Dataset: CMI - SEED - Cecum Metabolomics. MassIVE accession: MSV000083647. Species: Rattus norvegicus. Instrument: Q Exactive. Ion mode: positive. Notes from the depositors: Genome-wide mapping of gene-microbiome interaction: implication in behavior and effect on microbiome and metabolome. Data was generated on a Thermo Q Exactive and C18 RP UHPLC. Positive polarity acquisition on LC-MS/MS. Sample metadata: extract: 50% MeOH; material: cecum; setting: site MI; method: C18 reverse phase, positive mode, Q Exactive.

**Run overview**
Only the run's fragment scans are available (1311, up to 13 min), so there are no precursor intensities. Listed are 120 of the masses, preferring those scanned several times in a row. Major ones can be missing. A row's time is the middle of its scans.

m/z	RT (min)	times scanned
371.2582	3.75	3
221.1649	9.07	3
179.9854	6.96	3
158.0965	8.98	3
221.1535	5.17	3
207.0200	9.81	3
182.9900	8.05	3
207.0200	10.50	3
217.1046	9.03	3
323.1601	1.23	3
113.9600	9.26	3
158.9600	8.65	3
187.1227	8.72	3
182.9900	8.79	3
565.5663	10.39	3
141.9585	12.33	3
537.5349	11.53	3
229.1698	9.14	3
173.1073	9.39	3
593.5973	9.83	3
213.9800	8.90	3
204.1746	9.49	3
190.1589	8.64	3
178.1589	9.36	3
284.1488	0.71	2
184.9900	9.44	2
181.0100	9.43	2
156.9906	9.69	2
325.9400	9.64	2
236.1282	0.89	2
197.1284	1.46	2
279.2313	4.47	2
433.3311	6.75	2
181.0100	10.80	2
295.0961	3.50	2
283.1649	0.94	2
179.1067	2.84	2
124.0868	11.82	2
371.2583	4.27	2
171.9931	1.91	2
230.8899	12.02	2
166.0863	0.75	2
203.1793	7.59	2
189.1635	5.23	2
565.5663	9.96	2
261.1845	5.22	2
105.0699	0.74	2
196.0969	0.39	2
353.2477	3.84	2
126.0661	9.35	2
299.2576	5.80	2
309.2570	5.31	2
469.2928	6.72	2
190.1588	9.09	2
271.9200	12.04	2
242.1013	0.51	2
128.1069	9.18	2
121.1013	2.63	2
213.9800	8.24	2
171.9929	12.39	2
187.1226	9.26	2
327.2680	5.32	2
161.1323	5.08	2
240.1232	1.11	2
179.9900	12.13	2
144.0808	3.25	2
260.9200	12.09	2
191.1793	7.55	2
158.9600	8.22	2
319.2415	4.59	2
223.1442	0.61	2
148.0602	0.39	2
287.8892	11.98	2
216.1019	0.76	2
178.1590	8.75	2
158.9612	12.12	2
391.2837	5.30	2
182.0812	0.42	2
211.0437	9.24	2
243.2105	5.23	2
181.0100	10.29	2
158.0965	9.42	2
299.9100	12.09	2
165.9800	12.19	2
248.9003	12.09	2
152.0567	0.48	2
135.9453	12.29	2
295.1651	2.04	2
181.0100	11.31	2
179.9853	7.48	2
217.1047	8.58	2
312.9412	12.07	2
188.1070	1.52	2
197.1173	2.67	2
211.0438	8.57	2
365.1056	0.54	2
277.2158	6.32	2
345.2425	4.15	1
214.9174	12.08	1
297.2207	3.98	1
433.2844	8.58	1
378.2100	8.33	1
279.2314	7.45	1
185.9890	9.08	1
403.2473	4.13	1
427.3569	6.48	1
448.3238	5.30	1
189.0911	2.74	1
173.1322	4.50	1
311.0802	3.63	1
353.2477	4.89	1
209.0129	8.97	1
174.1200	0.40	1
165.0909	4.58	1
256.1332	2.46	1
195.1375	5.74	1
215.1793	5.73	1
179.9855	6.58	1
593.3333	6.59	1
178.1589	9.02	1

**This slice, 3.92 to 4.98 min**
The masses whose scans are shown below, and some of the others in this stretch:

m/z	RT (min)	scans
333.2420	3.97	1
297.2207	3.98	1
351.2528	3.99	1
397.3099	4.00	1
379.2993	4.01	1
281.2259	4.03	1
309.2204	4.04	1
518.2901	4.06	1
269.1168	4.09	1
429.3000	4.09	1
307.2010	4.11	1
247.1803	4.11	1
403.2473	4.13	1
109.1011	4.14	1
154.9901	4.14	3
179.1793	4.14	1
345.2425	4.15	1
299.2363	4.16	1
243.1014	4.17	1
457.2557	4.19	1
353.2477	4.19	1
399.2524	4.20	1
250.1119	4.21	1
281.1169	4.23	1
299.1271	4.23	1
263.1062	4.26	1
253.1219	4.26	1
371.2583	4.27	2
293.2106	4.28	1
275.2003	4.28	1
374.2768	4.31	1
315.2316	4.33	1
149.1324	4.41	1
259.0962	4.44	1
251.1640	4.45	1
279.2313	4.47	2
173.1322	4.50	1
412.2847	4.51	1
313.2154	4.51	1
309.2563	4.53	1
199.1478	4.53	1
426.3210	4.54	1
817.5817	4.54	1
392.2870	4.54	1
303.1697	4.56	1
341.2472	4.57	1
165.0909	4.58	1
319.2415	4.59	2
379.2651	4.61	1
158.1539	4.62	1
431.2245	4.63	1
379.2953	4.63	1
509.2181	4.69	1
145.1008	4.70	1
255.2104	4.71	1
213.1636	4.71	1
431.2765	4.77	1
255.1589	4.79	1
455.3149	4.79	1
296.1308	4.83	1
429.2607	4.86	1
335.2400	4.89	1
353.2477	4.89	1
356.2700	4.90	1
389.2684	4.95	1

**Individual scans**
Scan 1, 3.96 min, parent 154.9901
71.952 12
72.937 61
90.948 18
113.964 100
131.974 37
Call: Likely inorganic or metal-containing ion. Estimated probability 0.80.

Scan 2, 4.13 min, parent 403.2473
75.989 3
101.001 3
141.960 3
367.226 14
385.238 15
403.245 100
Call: Tentative formulas, best first: C24H35O5+, score 0.94. If right, neutral C24H34O5, [M+H]+. Assuming C24H35O5+: assigned ions: 385.238 C24H33O4+, 367.226 C24H31O3+. Losses from the precursor: 2 H2O to 367.226.

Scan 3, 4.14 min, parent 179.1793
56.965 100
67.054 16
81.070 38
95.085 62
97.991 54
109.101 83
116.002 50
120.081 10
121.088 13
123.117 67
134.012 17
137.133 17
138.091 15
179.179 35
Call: Composition C13H23+; not identified further. Estimated probability 0.94.
Fragment ions: 67.054 = C5H7+ (loss of C8H16); 81.070 = C6H9+ (loss of C7H14); 95.085 = C7H11+ (loss of C6H12); 109.101 = C8H13+ (loss of C5H10); 123.117 = C9H15+ (loss of C4H8); 137.133 = C10H17+ (loss of C3H6); 179.179 = C13H23+ (precursor)

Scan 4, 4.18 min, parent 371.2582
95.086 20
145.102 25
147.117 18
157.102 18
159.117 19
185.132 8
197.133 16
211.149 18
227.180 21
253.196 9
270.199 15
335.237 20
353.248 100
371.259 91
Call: Composition C24H35O3+; not identified further. Estimated probability 1.00.
Fragment ions: 95.086 = C7H11+; 145.102 = C11H13+; 147.117 = C11H15+; 157.102 = C12H13+; 159.117 = C12H15+; 185.132 = C14H17+ (loss of C10H18O3); 197.133 = C15H17+ (loss of C9H18O3); 211.149 = C16H19+ (loss of C8H16O3); 227.180 = C17H23+ (loss of C7H12O3); 253.196 = C19H25+ (loss of C5H10O3); 335.237 = C24H31O+ (loss of 2 H2O); 353.248 = C24H33O2+ (loss of H2O); 371.259 = C24H35O3+ (precursor)

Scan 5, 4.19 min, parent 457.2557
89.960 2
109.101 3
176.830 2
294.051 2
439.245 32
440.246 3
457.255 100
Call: Ion C25H38NaO6+, likely [M+Na]+ of C25H38O6; structure open. Estimated probability 0.90. Class: Prenol lipids.
Fragment ions: 109.101 = C8H13+; 439.245 = C25H36NaO5+ (loss of H2O); 457.255 = C25H38NaO6+ (precursor)

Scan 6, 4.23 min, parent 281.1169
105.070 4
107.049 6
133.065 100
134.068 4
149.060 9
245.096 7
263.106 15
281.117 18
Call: Composition C18H17O3+; not identified further. Estimated probability 0.98. Class: Furanoid lignans.
Fragment ions: 107.049 = C7H7O+ (loss of C11H10O2); 133.065 = C9H9O+ (loss of C9H8O2); 149.060 = C9H9O2+ (loss of C9H8O); 245.096 = C18H13O+ (loss of 2 H2O); 263.106 = C18H15O2+ (loss of H2O); 281.117 = C18H17O3+ (precursor)

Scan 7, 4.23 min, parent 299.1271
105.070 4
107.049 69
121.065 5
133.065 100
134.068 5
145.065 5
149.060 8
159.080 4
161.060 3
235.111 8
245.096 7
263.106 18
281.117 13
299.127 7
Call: Level 2: Enterolactone | C18H18O4 | [M+H]+ | O=C1OCC(Cc2cccc(O)c2)C1Cc1cccc(O)c1.
Fragment ions: 105.070 = C8H9+ (loss of C10H10O4); 107.049 = C7H7O+ (*Cc1cccc(O)c1); 121.065 = C8H9O+ (loss of C10H10O3); 133.065 = C9H9O+ (loss of C9H10O3); 145.065 = C10H9O+ (loss of C8H10O3); 149.060 = C9H9O2+ (loss of C9H10O2); 159.080 = C11H11O+ (loss of C7H8O3); 161.060 = C10H9O2+ (loss of C8H10O2); 235.111 = C17H15O+ (loss of CH2O2 + H2O); 245.096 = C18H13O+ (loss of 3 H2O); 263.106 = C18H15O2+ (loss of 2 H2O); 281.117 = C18H17O3+ (loss of H2O); 299.127 = C18H19O4+ (precursor)

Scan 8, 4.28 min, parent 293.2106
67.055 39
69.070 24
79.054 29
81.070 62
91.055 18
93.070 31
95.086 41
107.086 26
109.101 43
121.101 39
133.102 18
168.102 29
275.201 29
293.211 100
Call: Composition C18H29O3+; not identified further. Estimated probability 1.00. Class: Fatty Acyls.
Fragment ions: 67.055 = C5H7+; 69.070 = C5H9+; 79.054 = C6H7+; 81.070 = C6H9+; 91.055 = C7H7+; 93.070 = C7H9+; 95.086 = C7H11+ (loss of C11H18O3); 107.086 = C8H11+ (loss of C10H18O3); 109.101 = C8H13+ (loss of C10H16O3); 121.101 = C9H13+ (loss of C9H16O3); 133.102 = C10H13+ (loss of C8H16O3); 275.201 = C18H27O2+ (loss of H2O); 293.211 = C18H29O3+ (precursor)

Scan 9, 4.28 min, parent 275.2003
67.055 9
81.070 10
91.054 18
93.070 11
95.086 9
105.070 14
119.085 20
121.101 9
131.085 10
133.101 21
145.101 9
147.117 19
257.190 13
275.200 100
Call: Composition C18H27O2+; not identified further. Estimated probability 1.00. Class: Fatty Acyls.
Fragment ions: 67.055 = C5H7+; 81.070 = C6H9+ (loss of C12H18O2); 91.054 = C7H7+ (loss of C11H20O2); 93.070 = C7H9+ (loss of C11H18O2); 95.086 = C7H11+ (loss of C11H16O2); 105.070 = C8H9+ (loss of C10H18O2); 119.085 = C9H11+ (loss of C9H16O2); 121.101 = C9H13+ (loss of C9H14O2); 131.085 = C10H11+ (loss of C8H16O2); 133.101 = C10H13+ (loss of C8H14O2); 145.101 = C11H13+ (loss of C7H14O2); 147.117 = C11H15+ (loss of C7H12O2); 257.190 = C18H25O+ (loss of H2O); 275.200 = C18H27O2+ (precursor)

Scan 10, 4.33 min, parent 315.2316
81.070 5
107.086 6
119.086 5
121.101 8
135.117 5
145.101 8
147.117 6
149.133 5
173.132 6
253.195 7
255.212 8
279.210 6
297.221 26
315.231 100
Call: Composition C21H31O2+; not identified further. Estimated probability 1.00. Class: Steroids and steroid derivatives.
Fragment ions: 81.070 = C6H9+; 107.086 = C8H11+; 119.086 = C9H11+ (loss of C12H20O2); 121.101 = C9H13+ (loss of C12H18O2); 135.117 = C10H15+ (loss of C11H16O2); 145.101 = C11H13+ (loss of C10H18O2); 147.117 = C11H15+ (loss of C10H16O2); 149.133 = C11H17+ (loss of C10H14O2); 173.132 = C13H17+ (loss of C8H14O2); 253.195 = C19H25+ (loss of C2H6O2); 279.210 = C21H27+ (loss of 2 H2O); 297.221 = C21H29O+ (loss of H2O); 315.231 = C21H31O2+ (precursor)

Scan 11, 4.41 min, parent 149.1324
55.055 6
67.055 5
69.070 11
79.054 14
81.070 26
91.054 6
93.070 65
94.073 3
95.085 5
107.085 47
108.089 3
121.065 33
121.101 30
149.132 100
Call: Composition C11H17+; not identified further. Estimated probability 1.00.
Fragment ions: 55.055 = C4H7+ (loss of C7H10); 67.055 = C5H7+ (loss of C6H10); 69.070 = C5H9+ (loss of C6H8); 79.054 = C6H7+ (loss of C5H10); 81.070 = C6H9+ (loss of C5H8); 91.054 = C7H7+ (loss of C4H10); 93.070 = C7H9+ (loss of C4H8); 95.085 = C7H11+ (loss of C4H6); 107.085 = C8H11+ (loss of C3H6); 121.101 = C9H13+ (loss of C2H4); 149.132 = C11H17+ (precursor)

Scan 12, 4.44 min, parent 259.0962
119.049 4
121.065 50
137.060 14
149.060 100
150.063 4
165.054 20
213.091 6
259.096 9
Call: Best structure, with high confidence: O-Desmethylangolensin, CC(C(=O)c1ccc(O)cc1O)c1ccc(O)cc1 (C15H14O4, [M+H]+). Estimated probability 0.97. Class: Stilbenes.
Structure candidates for C15H14O4 [M+H]+, most likely first: O-Desmethylangolensin, CC(C(=O)c1ccc(O)cc1O)c1ccc(O)cc1 (0.97); not listed (0.03)
Fragment ions: 121.065 = C8H9O+ (*C(C)c1ccc(O)cc1); 137.060 = C8H9O2+ (loss of C7H6O2); 149.060 = C9H9O2+ (*C(=O)C(C)c1ccc(O)cc1); 165.054 = C9H9O3+ (*C(C)C(=O)c1ccc(O)cc1O); 213.091 = C14H13O2+ (loss of CH2O2); 259.096 = C15H15O4+ (precursor)

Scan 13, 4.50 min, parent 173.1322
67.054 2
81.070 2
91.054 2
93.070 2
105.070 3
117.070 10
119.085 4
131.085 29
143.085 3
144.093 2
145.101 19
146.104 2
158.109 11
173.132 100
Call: Composition C13H17+; not identified further. Estimated probability 1.00.
Fragment ions: 67.054 = C5H7+ (loss of C8H10); 81.070 = C6H9+ (loss of C7H8); 91.054 = C7H7+ (loss of C6H10); 93.070 = C7H9+ (loss of C6H8); 105.070 = C8H9+ (loss of C5H8); 117.070 = C9H9+ (loss of C4H8); 119.085 = C9H11+ (loss of C4H6); 131.085 = C10H11+ (loss of C3H6); 143.085 = C11H11+ (loss of C2H6); 145.101 = C11H13+ (loss of C2H4); 158.109 = C12H14+•; 173.132 = C13H17+ (precursor)

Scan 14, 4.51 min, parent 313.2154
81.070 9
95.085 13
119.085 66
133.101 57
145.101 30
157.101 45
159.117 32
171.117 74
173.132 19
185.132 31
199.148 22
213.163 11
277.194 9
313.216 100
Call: Ion formula probably C21H29O2+. Estimated probability 0.81.
Fragment ions: 81.070 = C6H9+; 95.085 = C7H11+; 119.085 = C9H11+ (loss of C12H18O2); 133.101 = C10H13+ (loss of C11H16O2); 145.101 = C11H13+ (loss of C10H16O2); 157.101 = C12H13+ (loss of C9H16O2); 159.117 = C12H15+ (loss of C9H14O2); 171.117 = C13H15+ (loss of C8H14O2); 173.132 = C13H17+ (loss of C8H12O2); 185.132 = C14H17+ (loss of C7H12O2); 199.148 = C15H19+ (loss of C6H10O2); 213.163 = C16H21+ (loss of C5H8O2); 277.194 = C21H25+ (loss of 2 H2O); 313.216 = C21H29O2+ (precursor)

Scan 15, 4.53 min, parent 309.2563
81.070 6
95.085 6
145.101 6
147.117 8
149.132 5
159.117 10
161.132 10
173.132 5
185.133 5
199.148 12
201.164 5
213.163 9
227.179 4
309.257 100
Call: Composition C23H33+; not identified further. May be an in-source fragment. Estimated probability 0.95.
Fragment ions: 81.070 = C6H9+; 95.085 = C7H11+; 145.101 = C11H13+ (loss of C12H20); 147.117 = C11H15+ (loss of C12H18); 149.132 = C11H17+ (loss of C12H16); 159.117 = C12H15+ (loss of C11H18); 161.132 = C12H17+ (loss of C11H16); 173.132 = C13H17+ (loss of C10H16); 185.133 = C14H17+ (loss of C9H16); 199.148 = C15H19+ (loss of C8H14); 201.164 = C15H21+ (loss of C8H12); 213.163 = C16H21+ (loss of C7H12); 227.179 = C17H23+ (loss of C6H10); 309.257 = C23H33+ (precursor)

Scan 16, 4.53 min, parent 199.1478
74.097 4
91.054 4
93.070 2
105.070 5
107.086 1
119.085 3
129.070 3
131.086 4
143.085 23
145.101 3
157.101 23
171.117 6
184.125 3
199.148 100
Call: Composition C15H19+; not identified further. Estimated probability 1.00.
Fragment ions: 91.054 = C7H7+ (loss of C8H12); 93.070 = C7H9+ (loss of C8H10); 105.070 = C8H9+ (loss of C7H10); 107.086 = C8H11+ (loss of C7H8); 119.085 = C9H11+ (loss of C6H8); 129.070 = C10H9+ (loss of C5H10); 131.086 = C10H11+ (loss of C5H8); 143.085 = C11H11+ (loss of C4H8); 145.101 = C11H13+ (loss of C4H6); 157.101 = C12H13+ (loss of C3H6); 171.117 = C13H15+ (loss of C2H4); 184.125 = C14H16+•; 199.148 = C15H19+ (precursor)

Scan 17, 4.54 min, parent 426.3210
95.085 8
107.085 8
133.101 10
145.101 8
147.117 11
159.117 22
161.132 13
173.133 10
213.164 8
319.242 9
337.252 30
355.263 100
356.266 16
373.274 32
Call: Likely Muricholic acid, CC(CCC(=O)O)C1CCC2C3C(O)C(O)C4CC(O)CCC4(C)C3CCC12C (C24H40O5, [M+NH4]+). Estimated probability 0.73.
Structure candidates for C24H40O5 [M+NH4]+, most likely first: Muricholic acid, CC(CCC(=O)O)C1CCC2C3C(O)C(O)C4CC(O)CCC4(C)C3CCC12C (0.73); CC(CCC(=O)O)C1CCC2C3C(O)CC4CC(O)CCC4(C)C3C(O)CC12C (0.05); not listed (0.22)
Fragment ions: 95.085 = C7H11+; 107.085 = C8H11+; 133.101 = C10H13+; 145.101 = C11H13+; 147.117 = C11H15+; 159.117 = C12H15+; 161.132 = C12H17+; 173.133 = C13H17+; 213.164 = C16H21+; 337.252 = C24H33O+; 355.263 = C24H35O2+; 373.274 = C24H37O3+ (loss of 2 H2O + NH3)

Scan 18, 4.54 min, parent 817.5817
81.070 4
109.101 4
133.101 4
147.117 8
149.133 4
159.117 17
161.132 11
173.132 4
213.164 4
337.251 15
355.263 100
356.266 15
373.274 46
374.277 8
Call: Elutes with scan 17, and together they fit one molecule, C24H40O5, as [M+NH4]+ there and [2M+H]+ here. So this ion is probably C48H81O10+.
Fragment ions: 147.117 = C11H15+; 159.117 = C12H15+; 161.132 = C12H17+; 173.132 = C13H17+; 355.263 = C24H35O2+; 373.274 = C24H37O3+

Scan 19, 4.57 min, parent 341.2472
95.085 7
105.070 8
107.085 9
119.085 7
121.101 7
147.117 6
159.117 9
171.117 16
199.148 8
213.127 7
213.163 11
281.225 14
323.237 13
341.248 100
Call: Ion C23H33O2+, likely [M+H-2H2O]+ of C23H36O4; structure open. Estimated probability 0.85. Class: Steroids and steroid derivatives.
Structure candidates for C23H36O4 [M+H-2H2O]+, most likely first: CC(CC(=O)O)C1CCC2C3C=CC4CC(O)CCC4(C)C3CC(O)C12C (0.08); CC(CC(=O)O)C1C=CC2C3C(O)CC4CC(O)CCC4(C)C3CCC12C (in silico) (0.03); not listed (0.89)
Fragment ions: 95.085 = C7H11+; 105.070 = C8H9+; 107.085 = C8H11+; 119.085 = C9H11+; 121.101 = C9H13+; 147.117 = C11H15+ (loss of C12H18O2); 159.117 = C12H15+ (loss of C11H18O2); 171.117 = C13H15+ (loss of C10H18O2); 199.148 = C15H19+ (loss of C8H14O2); 213.127 = C15H17O+ (loss of C8H16O); 213.163 = C16H21+ (loss of C7H12O2); 281.225 = C21H29+ (loss of C2H4O2); 323.237 = C23H31O+ (loss of H2O); 341.248 = C23H33O2+ (precursor)

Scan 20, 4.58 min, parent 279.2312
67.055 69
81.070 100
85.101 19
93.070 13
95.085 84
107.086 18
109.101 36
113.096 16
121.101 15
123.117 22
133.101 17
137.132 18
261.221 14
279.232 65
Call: Composition C18H31O2+; not identified further. Estimated probability 1.00. Class: Fatty Acyls.
Fragment ions: 67.055 = C5H7+; 81.070 = C6H9+ (loss of C12H22O2); 85.101 = C6H13+ (loss of C12H18O2); 93.070 = C7H9+ (loss of C11H22O2); 95.085 = C7H11+ (loss of C11H20O2); 107.086 = C8H11+ (loss of C10H20O2); 109.101 = C8H13+ (loss of C10H18O2); 113.096 = C7H13O+ (loss of C11H18O); 121.101 = C9H13+ (loss of C9H18O2); 123.117 = C9H15+ (loss of C9H16O2); 133.101 = C10H13+ (loss of C8H18O2); 137.132 = C10H17+ (loss of C8H14O2); 261.221 = C18H29O+ (loss of H2O); 279.232 = C18H31O2+ (precursor)

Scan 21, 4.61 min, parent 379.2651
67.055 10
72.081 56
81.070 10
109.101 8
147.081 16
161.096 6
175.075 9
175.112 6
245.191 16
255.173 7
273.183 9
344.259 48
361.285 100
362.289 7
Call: Fragments with one fitting formula: 109.101 C8H13+, 81.070 C6H9+, 72.081 C4H10N+, 67.055 C5H7+.

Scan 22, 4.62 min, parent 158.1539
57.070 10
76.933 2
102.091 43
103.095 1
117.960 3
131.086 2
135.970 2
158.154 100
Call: Ion C9H20NO+, likely [M+H]+ of C9H19NO; structure open. Estimated probability 0.98.
Fragment ions: 57.070 = C4H9+ (loss of C5H11NO); 102.091 = C5H12NO+ (loss of C4H8); 158.154 = C9H20NO+ (precursor)

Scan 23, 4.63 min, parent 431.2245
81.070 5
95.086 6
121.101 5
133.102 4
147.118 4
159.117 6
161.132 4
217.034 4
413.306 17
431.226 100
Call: Fragments with one fitting formula: 161.132 C12H17+, 159.117 C12H15+, 121.101 C9H13+, 95.086 C7H11+, 81.070 C6H9+.

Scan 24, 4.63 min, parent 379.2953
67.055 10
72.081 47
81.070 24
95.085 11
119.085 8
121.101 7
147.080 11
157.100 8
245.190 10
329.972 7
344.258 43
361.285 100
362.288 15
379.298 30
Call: Ion C22H39N2O3+, likely [M+H]+ of C22H38N2O3; structure open. Estimated probability 0.87.
Fragment ions: 67.055 = C5H7+; 72.081 = C4H10N+; 81.070 = C6H9+; 95.085 = C7H11+; 119.085 = C9H11+; 121.101 = C9H13+; 147.080 = C10H11O+; 157.100 = C12H13+; 245.190 = C17H25O+ (loss of C5H14N2O2); 344.258 = C22H34NO2+ (loss of H2O + NH3); 361.285 = C22H37N2O2+ (loss of H2O); 379.298 = C22H39N2O3+ (precursor)

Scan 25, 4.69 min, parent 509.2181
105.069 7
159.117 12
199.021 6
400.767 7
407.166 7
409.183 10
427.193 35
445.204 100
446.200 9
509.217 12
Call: Fragments with one fitting formula: 159.117 C12H15+, 105.069 C8H9+.

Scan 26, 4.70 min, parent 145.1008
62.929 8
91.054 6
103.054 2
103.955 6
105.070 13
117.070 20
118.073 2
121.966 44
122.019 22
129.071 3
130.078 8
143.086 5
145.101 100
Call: Composition C11H13+; not identified further. A better scan would help confirm this.

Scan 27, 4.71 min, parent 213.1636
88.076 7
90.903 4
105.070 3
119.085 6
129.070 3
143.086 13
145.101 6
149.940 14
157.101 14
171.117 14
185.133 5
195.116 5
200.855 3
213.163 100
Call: Composition C16H21+; not identified further. Estimated probability 0.99.
Structure candidates for C16H22O [M+H-H2O]+, most likely first: 1,1,4a-trimethyl-3,4,9,9a-tetrahydro-2H-fluoren-9-ol, CC1(C)CCCC2(C)c3ccccc3C(O)C12 (0.08); 1,4a-dimethyl-2,3,4,9,10,10a-hexahydrophenanthren-1-ol, CC1(O)CCCC2(C)c3ccccc3CCC12 (0.06); 2,4a-dimethyl-1,3,4,9,10,10a-hexahydrophenanthren-2-ol, CC1(O)CCC2(C)c3ccccc3CCC2C1 (0.05); not listed (0.81)
Fragment ions: 105.070 = C8H9+ (loss of C8H12); 119.085 = C9H11+ (loss of C7H10); 129.070 = C10H9+ (loss of C6H12); 143.086 = C11H11+ (loss of C5H10); 145.101 = C11H13+ (loss of C5H8); 157.101 = C12H13+ (loss of C4H8); 171.117 = C13H15+ (loss of C3H6); 185.133 = C14H17+ (loss of C2H4); 213.163 = C16H21+ (precursor)

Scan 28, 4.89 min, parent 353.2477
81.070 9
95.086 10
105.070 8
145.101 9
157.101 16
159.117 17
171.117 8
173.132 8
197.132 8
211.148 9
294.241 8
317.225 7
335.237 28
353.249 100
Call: Composition C24H33O2+; not identified further. Estimated probability 0.99. Class: Steroids and steroid derivatives.
Fragment ions: 81.070 = C6H9+; 95.086 = C7H11+; 105.070 = C8H9+; 145.101 = C11H13+; 157.101 = C12H13+ (loss of C12H20O2); 159.117 = C12H15+ (loss of C12H18O2); 171.117 = C13H15+ (loss of C11H18O2); 173.132 = C13H17+ (loss of C11H16O2); 197.132 = C15H17+ (loss of C9H16O2); 211.148 = C16H19+ (loss of C8H14O2); 317.225 = C24H29+ (loss of 2 H2O); 335.237 = C24H31O+ (loss of H2O); 353.249 = C24H33O2+ (precursor)

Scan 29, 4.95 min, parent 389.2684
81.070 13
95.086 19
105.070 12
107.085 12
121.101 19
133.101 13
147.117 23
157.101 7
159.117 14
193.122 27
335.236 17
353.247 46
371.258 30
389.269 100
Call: Composition C24H37O4+; not identified further. Estimated probability 1.00. Class: Steroids and steroid derivatives.
Structure candidates for C24H36O4 [M+H]+, most likely first: 3beta-Hydroxy-11-oxo-5beta-chol-8-en-24-oic Acid, CC(CCC(=O)O)C1CCC2C3=C(C(=O)CC21C)C1(C)CCC(O)CC1CC3 (0.18); 3beta-Hydroxy-7-oxochol-5-en-24-oic Acid, CC(CCC(=O)O)C1CCC2C3C(=O)C=C4CC(O)CCC4(C)C3CCC12C (0.09); 3,6-Diketocholanic acid, CC(CCC(=O)O)C1CCC2C3CC(=O)C4CC(=O)CCC4(C)C3CCC12C (0.04); not listed (0.69)
Fragment ions: 81.070 = C6H9+; 95.086 = C7H11+; 105.070 = C8H9+; 107.085 = C8H11+; 121.101 = C9H13+; 133.101 = C10H13+; 147.117 = C11H15+; 157.101 = C12H13+; 159.117 = C12H15+; 193.122 = C12H17O2+ (loss of C12H20O2); 335.236 = C24H31O+ (loss of 3 H2O); 353.247 = C24H33O2+ (loss of 2 H2O); 371.258 = C24H35O3+ (loss of H2O); 389.269 = C24H37O4+ (precursor)

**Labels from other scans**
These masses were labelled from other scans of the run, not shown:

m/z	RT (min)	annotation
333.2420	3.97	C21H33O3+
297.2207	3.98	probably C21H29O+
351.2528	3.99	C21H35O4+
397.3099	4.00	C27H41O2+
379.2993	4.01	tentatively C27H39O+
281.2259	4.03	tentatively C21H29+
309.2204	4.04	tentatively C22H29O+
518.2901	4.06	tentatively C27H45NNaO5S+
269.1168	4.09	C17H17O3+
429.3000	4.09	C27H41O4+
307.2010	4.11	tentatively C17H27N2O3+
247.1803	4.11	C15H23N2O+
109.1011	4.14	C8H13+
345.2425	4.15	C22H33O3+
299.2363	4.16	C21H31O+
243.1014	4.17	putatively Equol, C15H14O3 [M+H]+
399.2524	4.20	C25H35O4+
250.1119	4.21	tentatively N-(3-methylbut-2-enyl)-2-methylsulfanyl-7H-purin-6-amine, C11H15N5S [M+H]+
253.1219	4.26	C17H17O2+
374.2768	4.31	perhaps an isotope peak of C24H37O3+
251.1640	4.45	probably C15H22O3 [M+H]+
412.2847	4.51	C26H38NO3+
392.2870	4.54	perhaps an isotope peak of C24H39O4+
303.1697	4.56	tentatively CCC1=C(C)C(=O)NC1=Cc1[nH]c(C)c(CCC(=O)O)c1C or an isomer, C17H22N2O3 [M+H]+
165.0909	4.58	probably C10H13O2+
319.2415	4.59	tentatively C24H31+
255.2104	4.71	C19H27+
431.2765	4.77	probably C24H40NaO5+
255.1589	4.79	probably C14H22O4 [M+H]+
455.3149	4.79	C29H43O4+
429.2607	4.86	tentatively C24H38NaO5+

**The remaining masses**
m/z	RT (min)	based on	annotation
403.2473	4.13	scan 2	not assigned
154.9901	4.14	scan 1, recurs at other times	probably an inorganic or metal-containing ion (perhaps background, or a peak's tail)
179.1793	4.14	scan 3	C13H23+
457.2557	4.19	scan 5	probably C25H38O6 [M+Na]+
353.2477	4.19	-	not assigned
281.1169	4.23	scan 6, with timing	probably [M+H-H2O]+ of the molecule that gives 299.1271 (putatively Enterolactone)
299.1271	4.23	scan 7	putatively Enterolactone, C18H18O4 [M+H]+
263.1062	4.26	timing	probably [M+H-2H2O]+ of the molecule that gives 299.1271 (putatively Enterolactone)
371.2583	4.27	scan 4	C24H35O3+
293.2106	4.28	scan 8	C18H29O3+
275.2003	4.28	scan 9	C18H27O2+
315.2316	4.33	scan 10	C21H31O2+
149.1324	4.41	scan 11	C11H17+
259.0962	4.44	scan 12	O-Desmethylangolensin, C15H14O4 [M+H]+
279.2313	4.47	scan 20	C18H31O2+
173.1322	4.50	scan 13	C13H17+
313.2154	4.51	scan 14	tentatively C21H29O2+
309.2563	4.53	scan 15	probably C23H33+
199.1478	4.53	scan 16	C15H19+
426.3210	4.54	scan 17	likely Muricholic acid, C24H40O5 [M+NH4]+
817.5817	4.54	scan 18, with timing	probably [2M+H]+ of the molecule that gives 426.3210 (likely Muricholic acid)
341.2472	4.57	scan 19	probably C23H36O4 [M+H-2H2O]+
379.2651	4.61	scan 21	not assigned
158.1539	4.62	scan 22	probably C9H19NO [M+H]+
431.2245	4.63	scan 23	not assigned
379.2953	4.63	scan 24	probably C22H38N2O3 [M+H]+
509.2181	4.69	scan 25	not assigned
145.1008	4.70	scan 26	probably C11H13+
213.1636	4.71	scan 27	C16H21+
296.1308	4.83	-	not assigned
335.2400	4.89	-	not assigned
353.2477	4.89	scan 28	C24H33O2+
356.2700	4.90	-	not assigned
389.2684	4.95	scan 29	C24H37O4+

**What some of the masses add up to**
- At 4.23 min, 3 masses probably come from one molecule, putatively Enterolactone (C18H18O4): 299.1271 [M+H]+, 281.1169 [M+H-H2O]+ and 263.1062 [M+H-2H2O]+.
- At 4.54 min, 2 masses probably come from one molecule, likely Muricholic acid (C24H40O5): 426.3210 [M+NH4]+ and 817.5817 [2M+H]+.